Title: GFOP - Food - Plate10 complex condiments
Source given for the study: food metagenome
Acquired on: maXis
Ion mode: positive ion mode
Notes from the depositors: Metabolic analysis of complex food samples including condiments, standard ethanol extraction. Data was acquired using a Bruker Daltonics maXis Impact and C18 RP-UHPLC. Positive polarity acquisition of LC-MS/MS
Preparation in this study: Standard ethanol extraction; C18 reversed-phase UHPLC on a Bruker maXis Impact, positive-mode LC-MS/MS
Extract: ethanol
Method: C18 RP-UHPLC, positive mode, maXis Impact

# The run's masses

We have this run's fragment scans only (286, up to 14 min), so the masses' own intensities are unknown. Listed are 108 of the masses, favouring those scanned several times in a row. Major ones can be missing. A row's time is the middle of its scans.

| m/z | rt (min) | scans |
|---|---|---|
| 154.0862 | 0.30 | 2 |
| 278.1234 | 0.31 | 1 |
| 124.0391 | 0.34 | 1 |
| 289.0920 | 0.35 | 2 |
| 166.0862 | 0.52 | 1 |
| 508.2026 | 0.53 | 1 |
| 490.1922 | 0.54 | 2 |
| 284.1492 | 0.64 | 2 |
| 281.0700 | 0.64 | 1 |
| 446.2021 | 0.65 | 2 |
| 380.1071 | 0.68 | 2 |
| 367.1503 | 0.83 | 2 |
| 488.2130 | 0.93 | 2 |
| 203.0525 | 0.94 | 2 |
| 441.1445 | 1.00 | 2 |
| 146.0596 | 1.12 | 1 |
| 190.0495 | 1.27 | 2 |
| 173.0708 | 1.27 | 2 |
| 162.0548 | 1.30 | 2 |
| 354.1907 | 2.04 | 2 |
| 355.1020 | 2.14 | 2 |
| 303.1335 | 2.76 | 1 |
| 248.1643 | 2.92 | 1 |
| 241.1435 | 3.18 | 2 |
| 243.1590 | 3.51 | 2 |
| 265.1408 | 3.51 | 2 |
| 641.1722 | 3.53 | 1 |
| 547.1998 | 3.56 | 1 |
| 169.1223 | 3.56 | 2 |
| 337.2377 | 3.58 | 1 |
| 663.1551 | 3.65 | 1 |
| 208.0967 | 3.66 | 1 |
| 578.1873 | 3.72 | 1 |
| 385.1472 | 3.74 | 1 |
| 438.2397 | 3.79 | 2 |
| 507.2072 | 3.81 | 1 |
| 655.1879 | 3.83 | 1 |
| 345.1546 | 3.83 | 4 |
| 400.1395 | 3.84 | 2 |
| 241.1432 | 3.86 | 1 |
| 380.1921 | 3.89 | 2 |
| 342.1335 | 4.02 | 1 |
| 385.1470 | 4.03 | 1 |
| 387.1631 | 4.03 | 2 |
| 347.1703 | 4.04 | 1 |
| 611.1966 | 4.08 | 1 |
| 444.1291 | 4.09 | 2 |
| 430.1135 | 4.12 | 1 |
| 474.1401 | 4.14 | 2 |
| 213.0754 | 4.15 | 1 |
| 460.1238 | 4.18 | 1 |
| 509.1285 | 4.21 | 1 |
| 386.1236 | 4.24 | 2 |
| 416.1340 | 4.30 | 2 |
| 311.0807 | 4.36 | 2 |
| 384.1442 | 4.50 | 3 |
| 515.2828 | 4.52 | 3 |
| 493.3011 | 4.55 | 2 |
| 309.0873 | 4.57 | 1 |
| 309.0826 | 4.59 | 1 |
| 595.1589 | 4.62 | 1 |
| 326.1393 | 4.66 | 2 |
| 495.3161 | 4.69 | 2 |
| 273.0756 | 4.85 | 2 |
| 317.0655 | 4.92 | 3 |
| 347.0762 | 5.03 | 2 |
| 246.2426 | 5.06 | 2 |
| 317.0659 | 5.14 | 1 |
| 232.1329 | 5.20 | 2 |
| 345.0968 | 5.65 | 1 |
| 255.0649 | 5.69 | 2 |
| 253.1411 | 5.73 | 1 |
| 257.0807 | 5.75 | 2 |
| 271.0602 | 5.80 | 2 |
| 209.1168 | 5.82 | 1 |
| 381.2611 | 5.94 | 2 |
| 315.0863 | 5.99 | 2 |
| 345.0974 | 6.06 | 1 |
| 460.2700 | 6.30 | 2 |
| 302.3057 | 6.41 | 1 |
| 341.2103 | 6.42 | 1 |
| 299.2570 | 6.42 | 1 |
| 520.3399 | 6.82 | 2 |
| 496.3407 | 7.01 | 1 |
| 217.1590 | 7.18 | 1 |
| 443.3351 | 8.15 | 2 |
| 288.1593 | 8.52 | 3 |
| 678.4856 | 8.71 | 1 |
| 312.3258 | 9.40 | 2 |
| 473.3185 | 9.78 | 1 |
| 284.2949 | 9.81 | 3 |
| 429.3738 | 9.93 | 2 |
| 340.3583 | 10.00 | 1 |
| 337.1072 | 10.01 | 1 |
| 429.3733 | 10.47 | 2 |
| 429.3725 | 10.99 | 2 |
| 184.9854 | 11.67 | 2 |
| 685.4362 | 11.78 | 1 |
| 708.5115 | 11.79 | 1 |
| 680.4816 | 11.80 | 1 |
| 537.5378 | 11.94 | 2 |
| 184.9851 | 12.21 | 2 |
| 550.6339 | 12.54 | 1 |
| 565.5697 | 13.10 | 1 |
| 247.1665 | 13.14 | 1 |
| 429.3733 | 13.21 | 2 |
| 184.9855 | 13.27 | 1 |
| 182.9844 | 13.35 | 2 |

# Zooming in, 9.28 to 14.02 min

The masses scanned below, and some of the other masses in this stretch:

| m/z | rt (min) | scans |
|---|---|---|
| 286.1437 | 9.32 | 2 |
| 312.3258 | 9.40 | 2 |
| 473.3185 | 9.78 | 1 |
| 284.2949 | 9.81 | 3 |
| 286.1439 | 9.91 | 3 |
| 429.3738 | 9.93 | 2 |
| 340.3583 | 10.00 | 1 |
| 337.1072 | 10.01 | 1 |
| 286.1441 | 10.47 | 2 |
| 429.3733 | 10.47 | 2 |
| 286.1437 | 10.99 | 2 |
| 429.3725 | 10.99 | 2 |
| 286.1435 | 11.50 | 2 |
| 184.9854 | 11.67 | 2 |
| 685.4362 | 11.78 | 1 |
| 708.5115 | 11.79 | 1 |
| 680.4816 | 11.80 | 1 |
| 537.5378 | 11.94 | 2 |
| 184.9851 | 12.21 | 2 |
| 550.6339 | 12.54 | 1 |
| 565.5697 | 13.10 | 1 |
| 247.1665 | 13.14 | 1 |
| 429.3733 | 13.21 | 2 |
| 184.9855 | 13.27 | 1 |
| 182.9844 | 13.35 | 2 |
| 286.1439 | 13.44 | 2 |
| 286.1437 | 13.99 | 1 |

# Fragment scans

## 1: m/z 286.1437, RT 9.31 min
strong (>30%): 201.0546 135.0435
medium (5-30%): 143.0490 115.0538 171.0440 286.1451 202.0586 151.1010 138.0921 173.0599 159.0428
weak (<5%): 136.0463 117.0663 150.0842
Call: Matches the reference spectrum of Piperine. Formula C17H19NO3, ion [M+H]+, structure O=C(C=CC=Cc1ccc2c(c1)OCO2)N1CCCCC1.
Peak formulas, by exact mass:
- 115.0538 C9H7+ (loss of C8H13NO3)
- 135.0435 C8H7O2+ (loss of C9H13NO)
- 143.0490 C10H7O+ (loss of C7H13NO2)
- 159.0428 C10H7O2+ (loss of C7H13NO)
- 171.0440 C11H7O2+ (loss of C6H13NO)
- 173.0599 C11H9O2+ (*C=CC=Cc1ccc2c(c1)OCO2)
- 201.0546 C12H9O3+ (*C(=O)C=CC=Cc1ccc2c(c1)OCO2)
- 286.1451 C17H20NO3+ precursor

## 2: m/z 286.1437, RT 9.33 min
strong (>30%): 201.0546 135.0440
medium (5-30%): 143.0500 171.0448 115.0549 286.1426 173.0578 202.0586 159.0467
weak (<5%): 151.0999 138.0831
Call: Best ion formula, uncertain: C17H20NO3+. This spectrum alone may not be enough to confirm it.
Peak formulas, by exact mass:
- 115.0549 C9H7+ (loss of C8H13NO3)
- 135.0440 C8H7O2+ (loss of C9H13NO)
- 201.0546 C12H9O3+ (loss of C5H11N)
- 286.1426 C17H20NO3+ precursor

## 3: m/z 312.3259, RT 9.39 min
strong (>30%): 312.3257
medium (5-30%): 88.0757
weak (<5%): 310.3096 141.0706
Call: The ion is C20H42NO+.
Peak formulas, by exact mass:
- 88.0757 C4H10NO+
- 312.3257 C20H42NO+ precursor
Structure candidates for C20H41NO [M+H]+, most likely first:
- 0.11 4-hexadecylmorpholine, CCCCCCCCCCCCCCCCN1CCOCC1
- 0.89 not listed

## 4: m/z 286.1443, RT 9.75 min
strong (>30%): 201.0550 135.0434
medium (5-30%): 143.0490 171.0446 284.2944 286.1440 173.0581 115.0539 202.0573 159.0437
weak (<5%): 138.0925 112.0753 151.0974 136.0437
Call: [M+H]+, C17H19NO3, O=C(C=CC=Cc1ccc2c(c1)OCO2)N1CCCCC1, Piperine [level 2].
Peak formulas, by exact mass:
- 112.0753 C6H10NO+ (*C(=O)N1CCCCC1)
- 115.0539 C9H7+ (loss of C8H13NO3)
- 135.0434 C8H7O2+ (loss of C9H13NO)
- 143.0490 C10H7O+ (loss of C7H13NO2)
- 159.0437 C10H7O2+ (loss of C7H13NO)
- 171.0446 C11H7O2+ (loss of C6H13NO)
- 201.0550 C12H9O3+ (*C(=O)C=CC=Cc1ccc2c(c1)OCO2)
- 286.1440 C17H20NO3+ precursor

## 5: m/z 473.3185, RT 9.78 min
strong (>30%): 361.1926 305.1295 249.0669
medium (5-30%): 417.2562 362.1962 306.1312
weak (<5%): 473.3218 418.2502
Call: Ion C29H46O3P+, likely [M+H]+ of C29H45O3P; structure open. Class: Benzene and substituted derivatives.
Peak formulas, by exact mass:
- 249.0669 C13H14O3P+
- 305.1295 C17H22O3P+ (loss of C12H24)
- 361.1926 C21H30O3P+ (loss of C8H16)
- 417.2562 C25H38O3P+ (loss of C4H8)
- 473.3218 C29H46O3P+ precursor
Structure candidates for C29H45O3P [M+H]+, most likely first:
- 0.25 CC(C)(C)c1ccc(OP(C)(=O)Oc2ccc(C(C)(C)C)cc2C(C)(C)C)c(C(C)(C)C)c1
- 0.14 bis(2,4-ditert-butylphenyl) methyl phosphite, COP(Oc1ccc(C(C)(C)C)cc1C(C)(C)C)Oc1ccc(C(C)(C)C)cc1C(C)(C)C
- 0.11 Cc1cc(C(C)(C)C)c(OP(O)Oc2ccc(C(C)(C)C)cc2C(C)(C)C)c(C(C)(C)C)c1
- 0.50 not listed

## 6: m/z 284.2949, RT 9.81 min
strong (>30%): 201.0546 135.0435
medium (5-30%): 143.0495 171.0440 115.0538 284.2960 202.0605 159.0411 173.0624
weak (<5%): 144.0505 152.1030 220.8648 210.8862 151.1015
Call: The ion is C18H38NO+. This scan alone may not settle the call. Much of the strong signal is not assigned to this ion.

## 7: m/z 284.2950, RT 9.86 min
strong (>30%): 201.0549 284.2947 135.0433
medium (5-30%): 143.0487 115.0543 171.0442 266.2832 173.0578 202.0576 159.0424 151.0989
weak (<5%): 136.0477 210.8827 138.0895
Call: Best ion formula, uncertain: C18H38NO+. This scan alone may not settle the call. Much of the strong signal is not assigned to this ion.

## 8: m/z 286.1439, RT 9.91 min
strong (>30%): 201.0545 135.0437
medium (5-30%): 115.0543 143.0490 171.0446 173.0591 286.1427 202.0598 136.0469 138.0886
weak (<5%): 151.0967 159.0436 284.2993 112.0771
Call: Putatively Piperine (C17H19NO3, [M+H]+): O=C(C=CC=Cc1ccc2c(c1)OCO2)N1CCCCC1.
Peak formulas, by exact mass:
- 115.0543 C9H7+ (loss of C8H13NO3)
- 135.0437 C8H7O2+ (loss of C9H13NO)
- 143.0490 C10H7O+ (loss of C7H13NO2)
- 159.0436 C10H7O2+ (loss of C7H13NO)
- 171.0446 C11H7O2+ (loss of C6H13NO)
- 173.0591 C11H9O2+ (*C=CC=Cc1ccc2c(c1)OCO2)
- 201.0545 C12H9O3+ (*C(=O)C=CC=Cc1ccc2c(c1)OCO2)
- 286.1427 C17H20NO3+ precursor

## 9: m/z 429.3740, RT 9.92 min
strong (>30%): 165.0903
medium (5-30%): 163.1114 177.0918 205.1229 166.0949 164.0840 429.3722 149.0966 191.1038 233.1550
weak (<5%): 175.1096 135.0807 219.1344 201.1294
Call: The ion is C29H49O2+. Class: Prenol lipids. This scan alone may not settle the call.
Peak formulas, by exact mass:
- 135.0807 C9H11O+
- 149.0966 C10H13O+
- 163.1114 C11H15O+
- 165.0903 C10H13O2+
- 205.1229 C13H17O2+
- 429.3722 C29H49O2+ precursor

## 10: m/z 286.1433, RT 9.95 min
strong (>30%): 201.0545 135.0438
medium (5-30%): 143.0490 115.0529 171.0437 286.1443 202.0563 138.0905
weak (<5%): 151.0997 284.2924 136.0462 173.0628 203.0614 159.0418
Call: Neutral formula C17H19NO3 ([M+H]+); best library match Piperine, SMILES O=C(C=CC=Cc1ccc2c(c1)OCO2)N1CCCCC1. A positional isomer or stereoisomer could give the same spectrum. Compound class: Alkaloids and derivatives.
Peak formulas, by exact mass:
- 135.0438 C8H7O2+ (loss of C9H13NO)
- 143.0490 C10H7O+ (loss of C7H13NO2)
- 171.0437 C11H7O2+ (loss of C6H13NO)
- 201.0545 C12H9O3+ (*C(=O)C=CC=Cc1ccc2c(c1)OCO2)
- 286.1443 C17H20NO3+ precursor

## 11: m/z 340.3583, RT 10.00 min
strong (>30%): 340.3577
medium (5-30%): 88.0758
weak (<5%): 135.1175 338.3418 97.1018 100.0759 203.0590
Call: Ion C22H46NO+, likely [M+H]+ of C22H45NO; structure open.
Peak formulas, by exact mass:
- 88.0758 C4H10NO+
- 97.1018 C7H13+
- 100.0759 C5H10NO+
- 135.1175 C10H15+
- 340.3577 C22H46NO+ precursor
Structure candidates for C22H45NO [M+H]+, most likely first:
- 0.09 4-octadecylmorpholine, CCCCCCCCCCCCCCCCCCN1CCOCC1
- 0.05 Docosanamide, CCCCCCCCCCCCCCCCCCCCCC(N)=O
- 0.86 not listed

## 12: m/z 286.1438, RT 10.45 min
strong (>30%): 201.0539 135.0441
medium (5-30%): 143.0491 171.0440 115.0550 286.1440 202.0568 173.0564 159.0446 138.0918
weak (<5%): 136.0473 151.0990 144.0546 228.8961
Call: [M+H]+ of Piperine (C17H19NO3); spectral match. O=C(C=CC=Cc1ccc2c(c1)OCO2)N1CCCCC1. Class: Alkaloids and derivatives.
Peak formulas, by exact mass:
- 135.0441 C8H7O2+ (loss of C9H13NO)
- 143.0491 C10H7O+ (loss of C7H13NO2)
- 159.0446 C10H7O2+ (loss of C7H13NO)
- 171.0440 C11H7O2+ (loss of C6H13NO)
- 201.0539 C12H9O3+ (*C(=O)C=CC=Cc1ccc2c(c1)OCO2)
- 286.1440 C17H20NO3+ precursor

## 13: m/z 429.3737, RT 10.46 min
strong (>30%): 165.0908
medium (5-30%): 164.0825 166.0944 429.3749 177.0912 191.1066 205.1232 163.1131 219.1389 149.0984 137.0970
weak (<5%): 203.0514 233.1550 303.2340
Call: Best ion formula, uncertain: C29H49O2+. This scan alone may not settle the call.
Peak formulas, by exact mass:
- 164.0825 C10H12O2+•
- 165.0908 C10H13O2+
- 177.0912 C11H13O2+
- 191.1066 C12H15O2+
- 429.3749 C29H49O2+ precursor
Structure candidates for C29H48O2 [M+H]+, most likely first:
- 0.19 Cc1c(C)c2c(c(C)c1O)CCC(C)(C=CCC(C)CCCC(C)CCCC(C)C)O2
- 0.81 not listed

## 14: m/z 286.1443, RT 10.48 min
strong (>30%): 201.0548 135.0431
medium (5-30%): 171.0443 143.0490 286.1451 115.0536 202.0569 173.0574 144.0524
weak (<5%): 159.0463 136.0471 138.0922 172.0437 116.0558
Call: Neutral formula C17H19NO3 ([M+H]+); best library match Piperine, SMILES C(C=CC(=O)N1CCCCC1)=Cc1ccc2c(c1)OCO2. Class: Alkaloids and derivatives.
Peak formulas, by exact mass:
- 115.0536 C9H7+ (loss of C8H13NO3)
- 135.0431 C8H7O2+ (loss of C9H13NO)
- 143.0490 C10H7O+ (loss of C7H13NO2)
- 171.0443 C11H7O2+ (loss of C6H13NO)
- 201.0548 C12H9O3+ (*C(=O)C=CC=Cc1ccc2c(c1)OCO2)
- 286.1451 C17H20NO3+ precursor

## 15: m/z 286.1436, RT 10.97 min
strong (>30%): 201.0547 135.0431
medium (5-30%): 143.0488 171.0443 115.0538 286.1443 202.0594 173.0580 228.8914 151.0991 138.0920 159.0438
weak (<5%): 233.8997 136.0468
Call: C17H19NO3, [M+H]+: Piperine or an isomer (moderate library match). O=C(C=CC=Cc1ccc2c(c1)OCO2)N1CCCCC1.
Peak formulas, by exact mass:
- 115.0538 C9H7+ (loss of C8H13NO3)
- 135.0431 C8H7O2+ (loss of C9H13NO)
- 143.0488 C10H7O+ (loss of C7H13NO2)
- 159.0438 C10H7O2+ (loss of C7H13NO)
- 171.0443 C11H7O2+ (loss of C6H13NO)
- 201.0547 C12H9O3+ (loss of C5H11N)
- 286.1443 C17H20NO3+ precursor

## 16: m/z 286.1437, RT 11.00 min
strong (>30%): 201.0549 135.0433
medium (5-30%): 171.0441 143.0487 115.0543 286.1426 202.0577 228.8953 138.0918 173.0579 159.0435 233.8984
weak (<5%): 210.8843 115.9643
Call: [M+H]+ of C17H19NO3. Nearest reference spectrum Piperine, C1CCCCN1C(=O)C=CC=Cc1ccc2c(c1)OCO2; the fit is partial, so an isomer is as likely. Belongs to Alkaloids and derivatives.
Peak formulas, by exact mass:
- 115.0543 C9H7+ (loss of C8H13NO3)
- 135.0433 C8H7O2+ (loss of C9H13NO)
- 143.0487 C10H7O+ (loss of C7H13NO2)
- 159.0435 C10H7O2+ (loss of C7H13NO)
- 171.0441 C11H7O2+ (loss of C6H13NO)
- 201.0549 C12H9O3+ (loss of C5H11N)
- 286.1426 C17H20NO3+ precursor

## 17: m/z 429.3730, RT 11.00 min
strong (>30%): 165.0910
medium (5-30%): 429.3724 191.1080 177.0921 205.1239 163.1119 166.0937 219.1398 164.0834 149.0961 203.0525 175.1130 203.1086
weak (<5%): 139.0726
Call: The ion is C29H49O2+. Class: Prenol lipids. This scan alone may not settle the call.
Peak formulas, by exact mass:
- 149.0961 C10H13O+
- 163.1119 C11H15O+
- 165.0910 C10H13O2+
- 429.3724 C29H49O2+ precursor

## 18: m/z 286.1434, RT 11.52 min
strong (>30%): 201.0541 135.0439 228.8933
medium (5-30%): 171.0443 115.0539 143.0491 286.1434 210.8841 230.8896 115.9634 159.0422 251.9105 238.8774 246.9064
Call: The ion is C17H20NO3+. Class: Benzodioxoles.
Peak formulas, by exact mass:
- 115.0539 C9H7+ (loss of C8H13NO3)
- 135.0439 C8H7O2+ (loss of C9H13NO)
- 143.0491 C10H7O+ (loss of C7H13NO2)
- 171.0443 C11H7O2+ (loss of C6H13NO)
- 201.0541 C12H9O3+ (loss of C5H11N)
- 286.1434 C17H20NO3+ precursor

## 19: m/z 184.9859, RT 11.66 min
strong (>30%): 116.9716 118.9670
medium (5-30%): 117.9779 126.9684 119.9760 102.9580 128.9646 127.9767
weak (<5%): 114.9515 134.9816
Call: Likely inorganic or metal-containing ion.

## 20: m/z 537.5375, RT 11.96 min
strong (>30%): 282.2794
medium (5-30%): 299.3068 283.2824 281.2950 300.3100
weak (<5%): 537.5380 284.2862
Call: Tentatively N-[2-(hexadecanoylamino)ethyl]hexadecanamide, CCCCCCCCCCCCCCCC(=O)NCCNC(=O)CCCCCCCCCCCCCCC or a related isomer (C34H68N2O2, [M+H]+). This scan alone may not settle the call.
Peak formulas, by exact mass:
- 281.2950 C18H37N2+
- 282.2794 C18H36NO+
- 537.5380 C34H69N2O2+ precursor

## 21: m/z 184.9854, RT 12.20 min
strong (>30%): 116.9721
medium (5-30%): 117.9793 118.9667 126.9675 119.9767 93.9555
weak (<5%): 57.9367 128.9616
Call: Likely inorganic or metal-containing ion.

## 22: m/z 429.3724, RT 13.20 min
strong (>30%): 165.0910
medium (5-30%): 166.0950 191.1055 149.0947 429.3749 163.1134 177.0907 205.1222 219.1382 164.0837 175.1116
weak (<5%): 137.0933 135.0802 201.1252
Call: The ion is C29H49O2+. Class: Prenol lipids.
Peak formulas, by exact mass:
- 135.0802 C9H11O+
- 165.0910 C10H13O2+
- 175.1116 C12H15O+
- 177.0907 C11H13O2+
- 191.1055 C12H15O2+
- 205.1222 C13H17O2+
- 219.1382 C14H19O2+
- 429.3749 C29H49O2+ precursor
Structure candidates for C29H48O2 [M+H]+, most likely first:
- 0.26 Cc1c(C)c2c(c(C)c1O)CCC(C)(C=CCC(C)CCCC(C)CCCC(C)C)O2
- 0.74 not listed

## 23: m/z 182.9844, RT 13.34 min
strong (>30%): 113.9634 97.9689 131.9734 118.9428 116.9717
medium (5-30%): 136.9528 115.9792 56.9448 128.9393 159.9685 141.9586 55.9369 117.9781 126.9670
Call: Likely inorganic or metal-containing ion.

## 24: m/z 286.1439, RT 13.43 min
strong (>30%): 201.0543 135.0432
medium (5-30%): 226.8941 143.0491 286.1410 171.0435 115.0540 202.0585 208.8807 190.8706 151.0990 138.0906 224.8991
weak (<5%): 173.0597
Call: C17H19NO3, [M+H]+: Piperine or an isomer (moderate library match). O=C(C=CC=Cc1ccc2c(c1)OCO2)N1CCCCC1. Belongs to Alkaloids and derivatives.
Peak formulas, by exact mass:
- 115.0540 C9H7+ (loss of C8H13NO3)
- 135.0432 C8H7O2+ (loss of C9H13NO)
- 143.0491 C10H7O+ (loss of C7H13NO2)
- 171.0435 C11H7O2+ (loss of C6H13NO)
- 173.0597 C11H9O2+ (loss of C6H11NO)
- 201.0543 C12H9O3+ (loss of C5H11N)
- 286.1410 C17H20NO3+ precursor

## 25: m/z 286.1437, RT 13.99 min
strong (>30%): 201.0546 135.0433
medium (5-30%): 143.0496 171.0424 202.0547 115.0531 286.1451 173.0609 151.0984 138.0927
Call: C17H19NO3, seen as [M+H]+. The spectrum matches Piperine, O=C(C=CC=Cc1ccc2c(c1)OCO2)N1CCCCC1 (MSI level 2). No standard was run, so an isomer is possible. Class: Alkaloids and derivatives.
Peak formulas, by exact mass:
- 115.0531 C9H7+ (loss of C8H13NO3)
- 135.0433 C8H7O2+ (loss of C9H13NO)
- 143.0496 C10H7O+ (loss of C7H13NO2)
- 201.0546 C12H9O3+ (*C(=O)C=CC=Cc1ccc2c(c1)OCO2)
- 286.1451 C17H20NO3+ precursor

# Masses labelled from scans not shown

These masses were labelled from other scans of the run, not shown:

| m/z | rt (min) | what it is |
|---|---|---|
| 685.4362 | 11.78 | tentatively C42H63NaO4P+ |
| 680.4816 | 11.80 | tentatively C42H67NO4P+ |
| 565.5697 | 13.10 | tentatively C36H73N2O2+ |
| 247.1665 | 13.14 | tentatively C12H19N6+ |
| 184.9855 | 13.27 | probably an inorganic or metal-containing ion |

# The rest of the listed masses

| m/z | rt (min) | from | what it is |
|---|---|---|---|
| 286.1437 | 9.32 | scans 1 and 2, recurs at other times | putatively Piperine, C17H19NO3 [M+H]+ (perhaps background, or a peak's tail) |
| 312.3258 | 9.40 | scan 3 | C20H42NO+ |
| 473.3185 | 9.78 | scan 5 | probably C29H45O3P [M+H]+ |
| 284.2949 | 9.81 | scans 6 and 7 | probably C18H38NO+ (the spectrum may be mixed) |
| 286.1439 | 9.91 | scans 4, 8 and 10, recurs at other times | putatively Piperine, C17H19NO3 [M+H]+ (perhaps background, or a peak's tail) |
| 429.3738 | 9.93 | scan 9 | probably C29H49O2+ |
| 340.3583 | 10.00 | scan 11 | probably C22H45NO [M+H]+ |
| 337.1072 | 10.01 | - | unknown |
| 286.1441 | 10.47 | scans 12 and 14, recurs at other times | putatively Piperine, C17H19NO3 [M+H]+ (perhaps background, or a peak's tail) |
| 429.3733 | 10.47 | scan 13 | tentatively C29H49O2+ |
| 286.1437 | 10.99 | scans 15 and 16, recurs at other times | tentatively Piperine or an isomer, C17H19NO3 [M+H]+ (perhaps background, or a peak's tail) |
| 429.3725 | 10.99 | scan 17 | probably C29H49O2+ |
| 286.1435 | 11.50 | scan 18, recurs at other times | C17H20NO3+ (perhaps background, or a peak's tail) |
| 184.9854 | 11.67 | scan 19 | probably an inorganic or metal-containing ion |
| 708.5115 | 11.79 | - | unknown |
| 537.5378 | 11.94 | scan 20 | tentatively N-[2-(hexadecanoylamino)ethyl]hexadecanamide or an isomer, C34H68N2O2 [M+H]+, usually a lab contaminant |
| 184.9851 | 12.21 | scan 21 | probably an inorganic or metal-containing ion |
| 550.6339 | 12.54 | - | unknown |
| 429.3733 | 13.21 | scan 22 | C29H49O2+ |
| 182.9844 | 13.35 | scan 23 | probably an inorganic or metal-containing ion |
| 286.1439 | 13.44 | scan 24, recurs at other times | tentatively Piperine or an isomer, C17H19NO3 [M+H]+ (perhaps background, or a peak's tail) |
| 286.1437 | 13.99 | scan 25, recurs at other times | putatively Piperine, C17H19NO3 [M+H]+ (perhaps background, or a peak's tail) |